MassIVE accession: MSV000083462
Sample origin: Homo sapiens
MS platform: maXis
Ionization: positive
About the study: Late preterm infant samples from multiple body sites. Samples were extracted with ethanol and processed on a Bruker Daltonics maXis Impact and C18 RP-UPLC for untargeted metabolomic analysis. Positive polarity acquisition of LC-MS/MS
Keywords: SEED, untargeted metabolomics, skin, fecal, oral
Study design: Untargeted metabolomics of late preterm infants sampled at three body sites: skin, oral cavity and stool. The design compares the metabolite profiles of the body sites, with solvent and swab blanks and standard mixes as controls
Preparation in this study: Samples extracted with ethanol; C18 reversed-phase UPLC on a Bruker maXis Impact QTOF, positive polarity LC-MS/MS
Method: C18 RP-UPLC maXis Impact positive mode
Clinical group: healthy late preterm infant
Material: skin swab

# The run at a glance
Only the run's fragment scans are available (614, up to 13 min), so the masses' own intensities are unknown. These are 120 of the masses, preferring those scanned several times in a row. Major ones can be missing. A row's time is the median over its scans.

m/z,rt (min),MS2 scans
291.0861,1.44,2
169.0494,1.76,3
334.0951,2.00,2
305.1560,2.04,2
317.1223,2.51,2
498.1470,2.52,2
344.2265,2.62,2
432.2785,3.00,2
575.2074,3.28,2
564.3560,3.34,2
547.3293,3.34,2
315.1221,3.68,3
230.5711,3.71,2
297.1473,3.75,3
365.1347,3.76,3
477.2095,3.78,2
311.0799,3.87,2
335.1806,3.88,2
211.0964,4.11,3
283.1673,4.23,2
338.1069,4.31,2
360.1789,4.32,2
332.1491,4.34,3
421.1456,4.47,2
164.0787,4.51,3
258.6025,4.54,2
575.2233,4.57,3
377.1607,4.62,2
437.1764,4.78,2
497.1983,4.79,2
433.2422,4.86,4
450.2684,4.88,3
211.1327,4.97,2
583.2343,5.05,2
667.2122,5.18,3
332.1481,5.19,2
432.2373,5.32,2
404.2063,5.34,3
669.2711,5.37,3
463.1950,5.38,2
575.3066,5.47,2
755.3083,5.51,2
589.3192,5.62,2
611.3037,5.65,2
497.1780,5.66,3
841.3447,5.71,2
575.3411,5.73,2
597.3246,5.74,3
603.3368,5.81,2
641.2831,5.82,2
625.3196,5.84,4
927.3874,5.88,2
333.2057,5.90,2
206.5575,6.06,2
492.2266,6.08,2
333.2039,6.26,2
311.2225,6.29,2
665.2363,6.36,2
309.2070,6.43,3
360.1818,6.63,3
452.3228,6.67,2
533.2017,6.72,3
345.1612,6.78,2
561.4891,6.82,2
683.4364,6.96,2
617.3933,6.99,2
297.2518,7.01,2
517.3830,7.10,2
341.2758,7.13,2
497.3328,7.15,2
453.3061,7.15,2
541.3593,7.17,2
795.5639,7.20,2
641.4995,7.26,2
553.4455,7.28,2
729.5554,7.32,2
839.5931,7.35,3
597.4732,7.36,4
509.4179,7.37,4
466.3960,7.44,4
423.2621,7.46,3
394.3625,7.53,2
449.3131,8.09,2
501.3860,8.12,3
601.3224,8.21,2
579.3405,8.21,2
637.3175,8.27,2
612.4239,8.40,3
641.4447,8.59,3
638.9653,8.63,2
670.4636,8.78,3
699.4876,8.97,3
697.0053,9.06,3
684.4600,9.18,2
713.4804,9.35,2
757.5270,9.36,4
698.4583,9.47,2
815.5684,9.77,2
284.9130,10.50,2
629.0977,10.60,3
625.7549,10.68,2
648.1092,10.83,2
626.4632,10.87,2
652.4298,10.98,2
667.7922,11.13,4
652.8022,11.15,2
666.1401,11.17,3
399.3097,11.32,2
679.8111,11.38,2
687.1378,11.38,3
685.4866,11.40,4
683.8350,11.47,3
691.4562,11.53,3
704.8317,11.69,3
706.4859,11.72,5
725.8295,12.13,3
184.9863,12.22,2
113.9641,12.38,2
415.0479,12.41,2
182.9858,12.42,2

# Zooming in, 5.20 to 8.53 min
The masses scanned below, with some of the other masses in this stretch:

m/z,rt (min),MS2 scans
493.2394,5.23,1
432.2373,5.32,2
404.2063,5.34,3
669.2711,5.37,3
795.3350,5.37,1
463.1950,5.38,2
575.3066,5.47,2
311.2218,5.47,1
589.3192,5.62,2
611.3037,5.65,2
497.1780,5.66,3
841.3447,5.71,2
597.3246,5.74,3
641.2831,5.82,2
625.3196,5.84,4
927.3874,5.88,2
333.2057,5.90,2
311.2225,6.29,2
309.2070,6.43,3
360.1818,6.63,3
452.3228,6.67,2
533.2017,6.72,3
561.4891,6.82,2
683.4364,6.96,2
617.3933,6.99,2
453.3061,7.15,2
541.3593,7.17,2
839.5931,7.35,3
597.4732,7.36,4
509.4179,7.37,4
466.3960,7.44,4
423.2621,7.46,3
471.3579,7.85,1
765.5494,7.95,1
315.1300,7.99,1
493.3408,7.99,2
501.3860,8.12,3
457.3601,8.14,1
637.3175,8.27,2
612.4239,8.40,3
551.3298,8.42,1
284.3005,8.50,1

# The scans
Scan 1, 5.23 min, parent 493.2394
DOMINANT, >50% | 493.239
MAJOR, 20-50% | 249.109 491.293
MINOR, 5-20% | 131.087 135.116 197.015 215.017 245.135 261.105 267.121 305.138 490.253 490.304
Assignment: Ion formula probably C24H38NaO9+. A better scan would help confirm this.
Fragment ions: 493.239: C24H38NaO9+ (precursor); 249.109: C12H18NaO4+; 131.087: C10H11+

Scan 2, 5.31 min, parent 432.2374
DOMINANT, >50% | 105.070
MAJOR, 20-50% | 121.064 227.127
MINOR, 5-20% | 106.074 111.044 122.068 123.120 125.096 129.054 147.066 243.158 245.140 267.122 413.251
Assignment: Ion formula probably C24H34NO6+.
Fragment ions: 267.122: C14H19O5+; 245.140: C12H21O5+; 243.158: C13H23O4+; 227.127: C12H19O4+; 147.066: C6H11O4+; 129.054: C6H9O3+; 125.096: C8H13O+; 121.064: C8H9O+; 111.044: C6H7O2+; 105.070: C8H9+

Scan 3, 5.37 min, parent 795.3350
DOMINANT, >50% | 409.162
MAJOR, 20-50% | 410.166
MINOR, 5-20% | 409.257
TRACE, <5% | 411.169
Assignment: Ion C44H52NaO12+, likely [2M+Na]+ of C22H26O6; structure open. Another ion of the same compound would help confirm this.

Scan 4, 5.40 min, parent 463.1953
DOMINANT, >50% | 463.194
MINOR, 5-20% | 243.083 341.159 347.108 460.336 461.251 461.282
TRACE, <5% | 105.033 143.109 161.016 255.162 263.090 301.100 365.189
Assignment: Ion formula probably C22H32NaO9+.
Fragment ions: 463.194: C22H32NaO9+ (precursor); 347.108: C16H20NaO7+; 255.162: C14H23O4+; 143.109: C8H15O2+

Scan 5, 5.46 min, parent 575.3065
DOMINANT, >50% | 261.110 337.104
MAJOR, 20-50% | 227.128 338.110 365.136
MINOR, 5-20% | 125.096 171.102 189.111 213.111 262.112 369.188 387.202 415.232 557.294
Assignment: Ion formula probably C28H47O12+. A better scan would help confirm this.
Fragment ions: 557.294: C28H45O11+ (loss of H2O); 415.232: C21H35O8+; 387.202: C19H31O8+; 369.188: C19H29O7+; 261.110: C15H17O4+; 227.128: C12H19O4+; 213.111: C11H17O4+; 189.111: C9H17O4+; 171.102: C9H15O3+; 125.096: C8H13O+

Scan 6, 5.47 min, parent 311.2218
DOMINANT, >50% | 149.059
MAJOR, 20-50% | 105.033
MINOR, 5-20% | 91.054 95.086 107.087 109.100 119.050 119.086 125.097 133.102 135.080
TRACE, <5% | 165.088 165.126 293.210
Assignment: Composition C18H31O4+; not identified further. A better scan would help confirm this.
Fragment ions: 293.210: C18H29O3+ (loss of H2O); 149.059: C9H9O2+; 135.080: C9H11O+; 133.102: C10H13+; 125.097: C8H13O+; 119.086: C9H11+; 119.050: C8H7O+; 109.100: C8H13+; 107.087: C8H11+; 105.033: C7H5O+; 95.086: C7H11+; 91.054: C7H7+

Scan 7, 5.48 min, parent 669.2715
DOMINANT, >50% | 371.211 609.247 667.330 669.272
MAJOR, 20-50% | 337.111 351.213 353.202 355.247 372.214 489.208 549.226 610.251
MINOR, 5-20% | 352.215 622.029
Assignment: Ion C30H46NaO15+, likely [M+Na]+ of C30H46O15; structure open.
Fragment ions: 669.272: C30H46NaO15+ (precursor); 609.247: C28H42NaO13+ (loss of C2H4O2); 549.226: C26H38NaO11+; 489.208: C24H34NaO9+; 371.211: C19H31O7+

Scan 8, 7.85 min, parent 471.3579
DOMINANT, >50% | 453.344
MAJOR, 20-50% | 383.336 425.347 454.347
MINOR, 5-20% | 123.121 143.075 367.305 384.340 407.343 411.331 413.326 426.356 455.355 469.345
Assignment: Ion formula probably C29H47N2O3+. A better scan would help confirm this.
Fragment ions: 453.344: C29H45N2O2+ (loss of H2O); 411.331: C28H43O2+ (loss of CH4N2O); 407.343: C28H43N2+ (loss of CH2O2 + H2O); 383.336: C27H43O+ (loss of C2H4N2O2)

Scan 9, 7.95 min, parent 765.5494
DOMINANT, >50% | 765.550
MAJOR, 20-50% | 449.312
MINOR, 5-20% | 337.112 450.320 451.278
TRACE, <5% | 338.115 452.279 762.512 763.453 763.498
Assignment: Ion formula probably C42H79NaO8P+. Another ion of the same compound would help confirm this.

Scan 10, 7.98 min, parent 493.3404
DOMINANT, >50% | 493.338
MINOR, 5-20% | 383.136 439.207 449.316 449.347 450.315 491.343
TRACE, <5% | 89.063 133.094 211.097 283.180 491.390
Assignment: Ion formula probably C29H46N2NaO3+. Another ion of the same compound would help confirm this.

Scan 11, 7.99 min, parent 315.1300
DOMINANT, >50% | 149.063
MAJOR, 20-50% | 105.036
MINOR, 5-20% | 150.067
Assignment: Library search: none. Tentative formulas, best first: C16H19N4OS+, score 0.10.

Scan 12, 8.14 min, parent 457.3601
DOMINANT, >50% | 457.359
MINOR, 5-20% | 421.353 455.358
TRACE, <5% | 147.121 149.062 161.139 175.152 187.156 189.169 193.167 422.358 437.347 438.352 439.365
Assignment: Ion formula probably C30H47O3+. What was isolated is the M+2 isotope of that ion.

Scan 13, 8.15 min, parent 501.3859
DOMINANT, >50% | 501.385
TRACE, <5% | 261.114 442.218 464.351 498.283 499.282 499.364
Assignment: Ion formula probably C32H51O4+. What was isolated is the M+2 isotope of that ion.

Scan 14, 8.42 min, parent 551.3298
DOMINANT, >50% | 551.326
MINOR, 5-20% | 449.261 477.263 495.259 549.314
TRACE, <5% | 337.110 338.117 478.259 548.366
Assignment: Ion formula probably C33H44FN2O4+. A better scan would help confirm this.
Candidates for C33H43FN2O4 [M+H]+, with the chance of each: Cc1nc2c(cc(C3CCC(C)(C)CC3)n2C)c(-c2cc(F)c3c(c2C)CCCO3)c1C(OC(C)(C)C)C(=O)O (27%); other (73%)
Fragment ions: 551.326: C33H44FN2O4+ (precursor); 338.117: C20H17FNO3+

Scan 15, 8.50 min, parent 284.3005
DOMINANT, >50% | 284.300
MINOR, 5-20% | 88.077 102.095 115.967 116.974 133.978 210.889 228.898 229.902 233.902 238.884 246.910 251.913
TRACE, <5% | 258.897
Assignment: Reads as inorganic or metal-containing ion.

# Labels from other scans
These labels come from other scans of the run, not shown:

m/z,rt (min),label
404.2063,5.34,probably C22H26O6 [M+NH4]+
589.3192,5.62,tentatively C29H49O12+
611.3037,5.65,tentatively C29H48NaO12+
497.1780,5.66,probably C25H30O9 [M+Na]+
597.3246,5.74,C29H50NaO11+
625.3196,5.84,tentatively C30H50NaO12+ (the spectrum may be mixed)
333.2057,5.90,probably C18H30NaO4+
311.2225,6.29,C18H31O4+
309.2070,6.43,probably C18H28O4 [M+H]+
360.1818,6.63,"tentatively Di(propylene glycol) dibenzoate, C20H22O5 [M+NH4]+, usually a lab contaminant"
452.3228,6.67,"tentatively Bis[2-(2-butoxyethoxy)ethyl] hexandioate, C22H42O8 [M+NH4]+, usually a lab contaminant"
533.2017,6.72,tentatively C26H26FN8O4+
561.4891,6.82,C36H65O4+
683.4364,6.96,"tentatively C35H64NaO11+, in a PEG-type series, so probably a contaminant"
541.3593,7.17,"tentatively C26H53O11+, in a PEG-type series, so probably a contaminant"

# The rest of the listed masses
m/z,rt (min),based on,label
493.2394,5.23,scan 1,tentatively C24H38NaO9+
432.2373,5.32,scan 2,tentatively C24H34NO6+
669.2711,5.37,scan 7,probably C30H46O15 [M+Na]+
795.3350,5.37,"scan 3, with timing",probably [2M+Na]+ of the molecule that gives 404.2063 (C22H26O6)
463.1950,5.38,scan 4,tentatively C22H32NaO9+
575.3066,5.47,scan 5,tentatively C28H47O12+
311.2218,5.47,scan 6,probably C18H31O4+
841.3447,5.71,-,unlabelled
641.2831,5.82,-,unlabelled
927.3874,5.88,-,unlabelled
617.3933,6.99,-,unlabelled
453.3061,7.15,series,"probably an ethoxylated polymer, in a series 44.026 Da apart in neutral mass"
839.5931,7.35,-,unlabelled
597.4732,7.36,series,"probably an ethoxylated polymer, in a series 44.026 Da apart in neutral mass"
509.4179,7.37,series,"probably an ethoxylated polymer, in a series 44.026 Da apart in neutral mass"
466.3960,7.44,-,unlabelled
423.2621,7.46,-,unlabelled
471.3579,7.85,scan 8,tentatively C29H47N2O3+
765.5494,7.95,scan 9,tentatively C42H79NaO8P+
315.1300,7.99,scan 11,unlabelled
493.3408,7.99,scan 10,tentatively C29H46N2NaO3+
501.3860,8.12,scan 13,perhaps an isotope peak of C32H51O4+
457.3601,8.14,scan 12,perhaps an isotope peak of C30H47O3+
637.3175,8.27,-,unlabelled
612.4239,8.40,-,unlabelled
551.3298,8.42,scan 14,tentatively C33H44FN2O4+
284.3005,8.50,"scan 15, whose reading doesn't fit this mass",unlabelled

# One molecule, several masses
- At 5.34 min, 2 masses probably come from one molecule, C22H26O6: 404.2063 [M+NH4]+ and 795.3350 [2M+Na]+.